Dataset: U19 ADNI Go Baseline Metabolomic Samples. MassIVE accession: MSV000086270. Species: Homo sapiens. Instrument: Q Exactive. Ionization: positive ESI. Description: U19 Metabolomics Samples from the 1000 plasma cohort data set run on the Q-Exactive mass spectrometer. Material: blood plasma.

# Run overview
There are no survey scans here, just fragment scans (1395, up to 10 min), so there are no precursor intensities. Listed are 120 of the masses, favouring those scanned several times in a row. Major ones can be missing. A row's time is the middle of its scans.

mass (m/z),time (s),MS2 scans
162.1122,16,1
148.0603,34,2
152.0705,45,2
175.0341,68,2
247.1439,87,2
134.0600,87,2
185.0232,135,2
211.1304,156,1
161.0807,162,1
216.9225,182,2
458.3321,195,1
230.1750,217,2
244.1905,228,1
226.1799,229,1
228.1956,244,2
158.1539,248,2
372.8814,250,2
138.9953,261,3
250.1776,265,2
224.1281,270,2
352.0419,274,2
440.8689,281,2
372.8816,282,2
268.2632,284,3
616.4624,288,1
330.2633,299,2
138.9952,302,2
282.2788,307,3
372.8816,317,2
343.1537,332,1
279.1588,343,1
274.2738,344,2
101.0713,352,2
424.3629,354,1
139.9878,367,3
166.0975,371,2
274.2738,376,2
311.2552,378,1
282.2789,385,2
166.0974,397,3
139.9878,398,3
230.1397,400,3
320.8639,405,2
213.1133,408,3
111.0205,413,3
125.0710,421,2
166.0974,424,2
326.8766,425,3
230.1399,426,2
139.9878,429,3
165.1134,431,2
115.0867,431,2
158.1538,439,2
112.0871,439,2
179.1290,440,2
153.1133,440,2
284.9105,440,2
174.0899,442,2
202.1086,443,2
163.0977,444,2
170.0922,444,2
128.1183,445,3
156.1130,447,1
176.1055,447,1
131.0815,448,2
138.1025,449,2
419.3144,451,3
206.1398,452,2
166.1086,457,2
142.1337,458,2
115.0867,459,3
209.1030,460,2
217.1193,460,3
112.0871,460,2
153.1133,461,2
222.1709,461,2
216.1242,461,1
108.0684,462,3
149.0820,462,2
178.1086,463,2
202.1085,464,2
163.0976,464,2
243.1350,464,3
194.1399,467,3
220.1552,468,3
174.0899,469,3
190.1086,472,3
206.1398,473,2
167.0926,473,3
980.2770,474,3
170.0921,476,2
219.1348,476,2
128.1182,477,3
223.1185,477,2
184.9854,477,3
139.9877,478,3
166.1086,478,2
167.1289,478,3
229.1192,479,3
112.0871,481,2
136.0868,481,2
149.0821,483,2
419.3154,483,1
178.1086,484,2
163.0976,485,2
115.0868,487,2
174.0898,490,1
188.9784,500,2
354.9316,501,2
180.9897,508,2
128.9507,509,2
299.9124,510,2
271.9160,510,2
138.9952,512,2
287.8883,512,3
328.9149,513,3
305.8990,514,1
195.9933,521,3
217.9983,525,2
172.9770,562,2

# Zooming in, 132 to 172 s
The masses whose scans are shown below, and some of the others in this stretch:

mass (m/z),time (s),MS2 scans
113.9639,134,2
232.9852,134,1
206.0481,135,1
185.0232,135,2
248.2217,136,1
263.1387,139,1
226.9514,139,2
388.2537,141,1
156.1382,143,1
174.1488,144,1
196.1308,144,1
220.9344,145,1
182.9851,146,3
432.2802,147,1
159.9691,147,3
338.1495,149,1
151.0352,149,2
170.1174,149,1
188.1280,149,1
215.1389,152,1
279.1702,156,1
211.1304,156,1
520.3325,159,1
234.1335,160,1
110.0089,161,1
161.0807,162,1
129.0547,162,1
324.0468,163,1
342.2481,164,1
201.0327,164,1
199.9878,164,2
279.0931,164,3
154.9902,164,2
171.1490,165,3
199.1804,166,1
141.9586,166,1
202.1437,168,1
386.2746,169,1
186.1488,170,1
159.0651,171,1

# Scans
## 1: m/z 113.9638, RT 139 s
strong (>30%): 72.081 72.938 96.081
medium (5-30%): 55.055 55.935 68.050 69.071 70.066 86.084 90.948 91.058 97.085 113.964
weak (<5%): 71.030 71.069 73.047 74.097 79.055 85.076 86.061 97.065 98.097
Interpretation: Reads as iron adduct ion (FeC2H4NO+). This scan alone may not settle the call. Confidence 0.95.

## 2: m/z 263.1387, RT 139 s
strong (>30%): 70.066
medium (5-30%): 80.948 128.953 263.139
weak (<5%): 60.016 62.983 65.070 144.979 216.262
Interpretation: [M+H]+ of C14H18N2O3; probably Prolylyphenylalanine, O=C(O)C(Cc1ccccc1)NC(=O)C1CCCN1 or a near isomer. Confidence 0.75. Likely class: Carboxylic acids and derivatives.
Fragment ions: 70.066 C4H8N+; 263.139 C14H19N2O3+ (precursor)

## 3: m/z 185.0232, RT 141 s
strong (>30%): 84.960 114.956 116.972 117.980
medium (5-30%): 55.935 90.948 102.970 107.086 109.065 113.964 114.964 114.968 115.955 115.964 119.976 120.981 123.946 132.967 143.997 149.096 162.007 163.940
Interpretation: Likely inorganic or metal-containing ion. Confidence 0.80.

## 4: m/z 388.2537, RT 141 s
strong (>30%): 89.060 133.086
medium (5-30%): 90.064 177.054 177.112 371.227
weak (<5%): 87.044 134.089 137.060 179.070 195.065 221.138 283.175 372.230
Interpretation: Likely Octaethylene glycol, OCCOCCOCCOCCOCCOCCOCCOCCO (C16H34O9, [M+NH4]+). Confidence 0.89. Likely class: Organooxygen compounds.
Ranked candidates for C16H34O9 [M+NH4]+: Octaethylene glycol, OCCOCCOCCOCCOCCOCCOCCOCCO, p=89%; none of these, p=11%
Fragment ions: 89.060 C4H9O2+ (piece *CCOCCO); 133.086 C6H13O3+ (piece *CCOCCOCCO); 177.054 C10H9O3+; 177.112 C8H17O4+ (piece *CCOCCOCCOCCO); 371.227 C16H35O9+

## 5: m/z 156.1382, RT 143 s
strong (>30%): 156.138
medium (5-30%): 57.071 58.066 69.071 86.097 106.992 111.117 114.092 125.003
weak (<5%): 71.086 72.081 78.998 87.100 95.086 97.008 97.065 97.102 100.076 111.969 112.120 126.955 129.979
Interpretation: Likely the lipid FA 9:1 amide (C9H17NO, [M+H]+). Confidence 0.75.
Fragment ions: 57.071 C4H9+; 58.066 C3H8N+; 69.071 C5H9+; 71.086 C5H11+; 72.081 C4H10N+; 86.097 C5H12N+; 95.086 C7H11+; 97.065 C6H9O+; 97.102 C7H13+; 100.076 C5H10NO+; 111.117 C8H15+; 114.092 C6H12NO+; 156.138 C9H18NO+ (precursor)

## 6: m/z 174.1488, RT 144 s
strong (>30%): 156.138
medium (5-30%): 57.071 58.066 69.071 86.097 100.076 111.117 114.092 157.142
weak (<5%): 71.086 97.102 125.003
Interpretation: Likely formula C9H19NO2 ([M+H]+, ion C9H20NO2+). Confidence 0.86.
Fragment ions: 57.071 C4H9+; 58.066 C3H8N+; 69.071 C5H9+; 86.097 C5H12N+; 100.076 C5H10NO+; 111.117 C8H15+; 114.092 C6H12NO+; 156.138 C9H18NO+

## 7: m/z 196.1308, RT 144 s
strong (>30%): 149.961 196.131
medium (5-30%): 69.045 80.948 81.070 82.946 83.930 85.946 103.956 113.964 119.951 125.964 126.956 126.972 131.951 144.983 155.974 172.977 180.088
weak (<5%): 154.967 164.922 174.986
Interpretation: Appears at about the same time as scan 6, and the two masses fit one molecule, C9H19NO2, as [M+H]+ there and [M+Na]+ here. So this ion is probably C9H19NNaO2+.

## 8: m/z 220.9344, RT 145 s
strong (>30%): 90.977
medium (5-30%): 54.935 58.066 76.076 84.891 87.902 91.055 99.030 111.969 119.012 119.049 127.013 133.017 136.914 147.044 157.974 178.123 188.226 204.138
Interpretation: Likely inorganic or metal-containing ion. This scan alone may not settle the call. Confidence 0.78.

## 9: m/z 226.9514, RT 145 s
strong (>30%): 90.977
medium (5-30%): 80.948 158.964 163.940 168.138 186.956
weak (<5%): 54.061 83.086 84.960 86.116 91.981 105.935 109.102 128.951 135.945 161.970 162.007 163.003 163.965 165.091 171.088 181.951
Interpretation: Likely salt cluster ion. Confidence 0.80.

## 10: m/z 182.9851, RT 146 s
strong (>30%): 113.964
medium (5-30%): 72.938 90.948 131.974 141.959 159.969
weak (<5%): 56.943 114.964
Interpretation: Likely inorganic or metal-containing ion. Confidence 0.80.

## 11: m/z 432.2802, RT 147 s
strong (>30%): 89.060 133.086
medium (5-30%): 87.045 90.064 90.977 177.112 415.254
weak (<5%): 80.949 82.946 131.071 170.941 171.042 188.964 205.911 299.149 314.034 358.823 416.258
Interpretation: Likely Nonaethylene glycol, OCCOCCOCCOCCOCCOCCOCCOCCOCCO (C18H38O10, [M+NH4]+). Confidence 0.86. Likely class: Organooxygen compounds.
Ranked candidates for C18H38O10 [M+NH4]+: Nonaethylene glycol, OCCOCCOCCOCCOCCOCCOCCOCCOCCO, p=86%; none of these, p=14%
Fragment ions: 87.045 C4H7O2+; 89.060 C4H9O2+ (piece *CCOCCO); 133.086 C6H13O3+ (piece *CCOCCOCCO); 177.112 C8H17O4+ (piece *CCOCCOCCOCCO); 415.254 C18H39O10+

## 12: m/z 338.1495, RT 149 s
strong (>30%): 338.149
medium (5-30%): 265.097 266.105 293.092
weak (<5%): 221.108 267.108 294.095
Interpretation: Likely Zolpidem carboxylic acid, Cc1ccc2nc(-c3ccc(C(=O)O)cc3)c(CC(=O)N(C)C)n2c1 (C19H19N3O3, [M+H]+). Confidence 0.86. Likely class: Azoles.
Ranked candidates for C19H19N3O3 [M+H]+: Zolpidem carboxylic acid, Cc1ccc2nc(-c3ccc(C(=O)O)cc3)c(CC(=O)N(C)C)n2c1, p=86%; Cc1ccc(-c2nc3ccc(C(=O)O)cn3c2CC(=O)N(C)C)cc1, p=9%; none of these, p=5%
Fragment ions: 221.108 C15H13N2+; 265.097 C16H13N2O2+ (piece *Cc1c(-c2ccc(C(=O)O)cc2)nc2ccc(C)cn12); 266.105 C16H14N2O2+•; 293.092 C17H13N2O3+; 338.149 C19H20N3O3+ (precursor)

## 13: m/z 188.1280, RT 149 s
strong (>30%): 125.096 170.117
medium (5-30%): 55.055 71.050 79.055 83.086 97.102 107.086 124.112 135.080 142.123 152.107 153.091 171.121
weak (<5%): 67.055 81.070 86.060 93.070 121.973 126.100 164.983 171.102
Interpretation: Tentatively 9-amino-9-oxononanoic acid, NC(=O)CCCCCCCC(=O)O (C9H17NO3, [M+H]+). Confidence 0.52. Likely class: Fatty Acyls.
Ranked candidates for C9H17NO3 [M+H]+: 9-amino-9-oxononanoic acid, NC(=O)CCCCCCCC(=O)O, p=52%; 8-amino-7-oxononanoic acid, CC(N)C(=O)CCCCCC(=O)O, p=7%; 8-amino-2-methyl-8-oxooctanoic acid, CC(CCCCCC(N)=O)C(=O)O, p=5%; none of these, p=36%
Fragment ions: 55.055 C4H7+; 67.055 C5H7+; 71.050 C4H7O+; 79.055 C6H7+; 83.086 C6H11+; 97.102 C7H13+; 107.086 C8H11+; 124.112 C8H14N+; 125.096 C8H13O+; 135.080 C9H11O+; 142.123 C8H16NO+; 152.107 C9H14NO+; 153.091 C9H13O2+; 170.117 C9H16NO2+

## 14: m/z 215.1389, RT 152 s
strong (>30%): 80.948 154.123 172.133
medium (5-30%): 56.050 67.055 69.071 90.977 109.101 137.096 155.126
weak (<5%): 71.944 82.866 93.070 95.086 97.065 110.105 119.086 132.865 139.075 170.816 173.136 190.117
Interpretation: Composition C10H19N2O3+; not identified further. Confidence 1.00.
Fragment ions: 56.050 C3H6N+; 67.055 C5H7+; 69.071 C5H9+; 95.086 C7H11+; 109.101 C8H13+; 119.086 C9H11+; 137.096 C9H13O+; 154.123 C9H16NO+; 172.133 C9H18NO2+

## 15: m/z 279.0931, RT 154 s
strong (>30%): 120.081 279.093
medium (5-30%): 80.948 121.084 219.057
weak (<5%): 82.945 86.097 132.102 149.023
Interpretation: Ranked ion formulas (unconfirmed): C8H15N4O7+ 0.35. Small ions: 120.081 C8H10N+. Possible markers: 120.081 (phenylalanine immonium).

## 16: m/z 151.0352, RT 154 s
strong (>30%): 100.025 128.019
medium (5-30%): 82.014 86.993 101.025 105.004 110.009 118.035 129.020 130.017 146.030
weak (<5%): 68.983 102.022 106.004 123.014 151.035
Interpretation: Reads as magnesium adduct ion (MgC5H7N2O2+). Confidence 0.79.

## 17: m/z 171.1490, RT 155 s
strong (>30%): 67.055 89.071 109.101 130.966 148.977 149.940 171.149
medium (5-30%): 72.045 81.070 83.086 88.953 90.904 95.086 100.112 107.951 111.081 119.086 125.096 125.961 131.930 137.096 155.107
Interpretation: Best ion formula, uncertain: C9H19N2O+.

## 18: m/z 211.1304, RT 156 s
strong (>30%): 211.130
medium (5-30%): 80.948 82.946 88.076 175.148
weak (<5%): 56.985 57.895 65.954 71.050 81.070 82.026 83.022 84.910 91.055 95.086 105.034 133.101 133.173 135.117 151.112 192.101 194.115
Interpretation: Composition C10H20NaO3+; not identified further. Another ion of the same compound would help confirm this.

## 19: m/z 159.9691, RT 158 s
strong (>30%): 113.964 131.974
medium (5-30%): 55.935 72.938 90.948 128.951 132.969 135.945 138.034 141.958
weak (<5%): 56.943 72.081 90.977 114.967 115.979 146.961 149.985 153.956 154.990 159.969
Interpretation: Likely inorganic or metal-containing ion. Confidence 0.80.

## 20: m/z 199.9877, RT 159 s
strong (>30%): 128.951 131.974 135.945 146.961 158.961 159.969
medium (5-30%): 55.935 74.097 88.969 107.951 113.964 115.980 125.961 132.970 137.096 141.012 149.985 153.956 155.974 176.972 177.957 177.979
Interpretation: Likely inorganic or metal-containing ion. Confidence 0.80.

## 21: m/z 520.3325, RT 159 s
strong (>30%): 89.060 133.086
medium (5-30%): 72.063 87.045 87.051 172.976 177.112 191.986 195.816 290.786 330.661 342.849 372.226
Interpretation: Tentatively undecaethylene glycol, OCCOCCOCCOCCOCCOCCOCCOCCOCCOCCOCCO (C22H46O12, [M+NH4]+). Confidence 0.60. Likely class: Organooxygen compounds. This scan alone may not settle the call.
Ranked candidates for C22H46O12 [M+NH4]+: undecaethylene glycol, OCCOCCOCCOCCOCCOCCOCCOCCOCCOCCOCCO, p=60%; none of these, p=40%
Fragment ions: 87.045 C4H7O2+; 89.060 C4H9O2+; 133.086 C6H13O3+; 177.112 C8H17O4+

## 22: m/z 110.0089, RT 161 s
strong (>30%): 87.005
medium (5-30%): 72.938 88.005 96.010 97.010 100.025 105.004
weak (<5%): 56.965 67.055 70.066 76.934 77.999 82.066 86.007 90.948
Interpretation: Reads as magnesium adduct ion (MgC3H4NO2+). Confidence 0.94.

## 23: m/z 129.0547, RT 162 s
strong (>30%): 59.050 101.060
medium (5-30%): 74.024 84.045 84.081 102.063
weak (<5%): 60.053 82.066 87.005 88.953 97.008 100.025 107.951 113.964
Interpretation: Precursor loses CO to 101.060. Small ions: 101.060 C5H9O2+.

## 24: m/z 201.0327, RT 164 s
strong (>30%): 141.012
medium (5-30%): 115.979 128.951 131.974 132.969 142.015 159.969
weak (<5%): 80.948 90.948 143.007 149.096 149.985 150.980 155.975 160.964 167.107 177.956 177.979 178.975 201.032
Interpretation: Best ion formula, uncertain: C7H9N2O3S+. Confidence 0.64.
Fragment ions: 115.979 C3H2NO2S+; 131.974 C3H2NO3S+; 132.969 C2HN2O3S+; 141.012 C5H5N2OS+; 201.032 C7H9N2O3S+ (precursor)

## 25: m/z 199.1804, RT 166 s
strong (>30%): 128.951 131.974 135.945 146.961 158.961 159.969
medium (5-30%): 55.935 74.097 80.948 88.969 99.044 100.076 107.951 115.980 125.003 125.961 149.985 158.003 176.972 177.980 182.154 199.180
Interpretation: Composition C11H23N2O+; not identified further. Another ion of the same compound would help confirm this. Some main peaks are unassigned, so the spectrum may be mixed.

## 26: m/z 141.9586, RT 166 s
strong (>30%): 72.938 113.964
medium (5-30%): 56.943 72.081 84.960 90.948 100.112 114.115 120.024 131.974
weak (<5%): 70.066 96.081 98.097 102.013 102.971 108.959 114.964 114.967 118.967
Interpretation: Likely inorganic or metal-containing ion. Confidence 0.80.

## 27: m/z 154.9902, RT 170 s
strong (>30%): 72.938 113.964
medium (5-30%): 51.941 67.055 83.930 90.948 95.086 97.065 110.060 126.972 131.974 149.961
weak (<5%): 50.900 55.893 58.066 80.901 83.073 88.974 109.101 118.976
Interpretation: Likely inorganic or metal-containing ion. Confidence 0.80.

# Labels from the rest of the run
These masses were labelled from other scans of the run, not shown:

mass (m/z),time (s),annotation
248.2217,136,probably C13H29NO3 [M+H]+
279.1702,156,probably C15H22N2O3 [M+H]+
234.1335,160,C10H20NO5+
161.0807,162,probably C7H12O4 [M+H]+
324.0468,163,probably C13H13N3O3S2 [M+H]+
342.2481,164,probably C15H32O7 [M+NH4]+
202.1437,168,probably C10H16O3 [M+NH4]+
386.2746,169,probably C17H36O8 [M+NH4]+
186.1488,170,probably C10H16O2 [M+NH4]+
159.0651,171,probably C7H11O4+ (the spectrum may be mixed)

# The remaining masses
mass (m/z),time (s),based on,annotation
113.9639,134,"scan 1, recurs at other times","probably an iron adduct ion (perhaps background, or a peak's tail)"
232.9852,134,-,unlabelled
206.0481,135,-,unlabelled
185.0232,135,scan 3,probably an inorganic or metal-containing ion
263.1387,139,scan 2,"likely Prolylyphenylalanine or an isomer, C14H18N2O3 [M+H]+"
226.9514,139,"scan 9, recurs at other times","probably a salt cluster ion (perhaps background, or a peak's tail)"
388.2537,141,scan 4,"likely Octaethylene glycol, C16H34O9 [M+NH4]+, usually a lab contaminant"
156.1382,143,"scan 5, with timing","likely FA 9:1 amide, C9H17NO [M+H]+, though it may just be [M+H-H2O]+ of the molecule that gives 174.1488 (C9H19NO2)"
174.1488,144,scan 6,probably C9H19NO2 [M+H]+
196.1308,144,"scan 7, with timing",probably [M+Na]+ of the molecule that gives 174.1488 (C9H19NO2)
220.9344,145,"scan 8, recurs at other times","probably an inorganic or metal-containing ion (perhaps background, or a peak's tail)"
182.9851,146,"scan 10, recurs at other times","probably an inorganic or metal-containing ion (perhaps background, or a peak's tail)"
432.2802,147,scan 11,"likely Nonaethylene glycol, C18H38O10 [M+NH4]+, usually a lab contaminant"
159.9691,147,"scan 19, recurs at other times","probably an inorganic or metal-containing ion (perhaps background, or a peak's tail)"
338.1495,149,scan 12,"likely Zolpidem carboxylic acid, C19H19N3O3 [M+H]+"
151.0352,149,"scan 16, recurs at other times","probably a magnesium adduct ion (perhaps background, or a peak's tail)"
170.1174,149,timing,probably [M+H-H2O]+ of the molecule that gives 188.1280 (tentatively 9-amino-9-oxononanoic acid)
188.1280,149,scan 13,"tentatively 9-amino-9-oxononanoic acid, C9H17NO3 [M+H]+"
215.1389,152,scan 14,C10H19N2O3+
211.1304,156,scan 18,probably C10H20NaO3+
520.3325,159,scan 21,"tentatively undecaethylene glycol, C22H46O12 [M+NH4]+, usually a lab contaminant"
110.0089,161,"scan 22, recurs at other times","probably a magnesium adduct ion (perhaps background, or a peak's tail)"
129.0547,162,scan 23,unlabelled
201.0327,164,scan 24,tentatively C7H9N2O3S+
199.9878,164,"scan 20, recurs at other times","probably an inorganic or metal-containing ion (perhaps background, or a peak's tail)"
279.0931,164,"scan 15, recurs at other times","unlabelled (perhaps background, or a peak's tail)"
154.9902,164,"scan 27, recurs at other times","probably an inorganic or metal-containing ion (perhaps background, or a peak's tail)"
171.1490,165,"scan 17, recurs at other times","tentatively C9H19N2O+ (perhaps background, or a peak's tail)"
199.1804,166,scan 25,probably C11H23N2O+ (the spectrum may be mixed)
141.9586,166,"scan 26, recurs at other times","probably an inorganic or metal-containing ion (perhaps background, or a peak's tail)"

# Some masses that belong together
- At 144 s, 2 masses probably come from one molecule, C9H19NO2: 174.1488 [M+H]+ and 196.1308 [M+Na]+.
- At 149 s, 2 masses probably come from one molecule, tentatively 9-amino-9-oxononanoic acid (C9H17NO3): 188.1280 [M+H]+ and 170.1174 [M+H-H2O]+.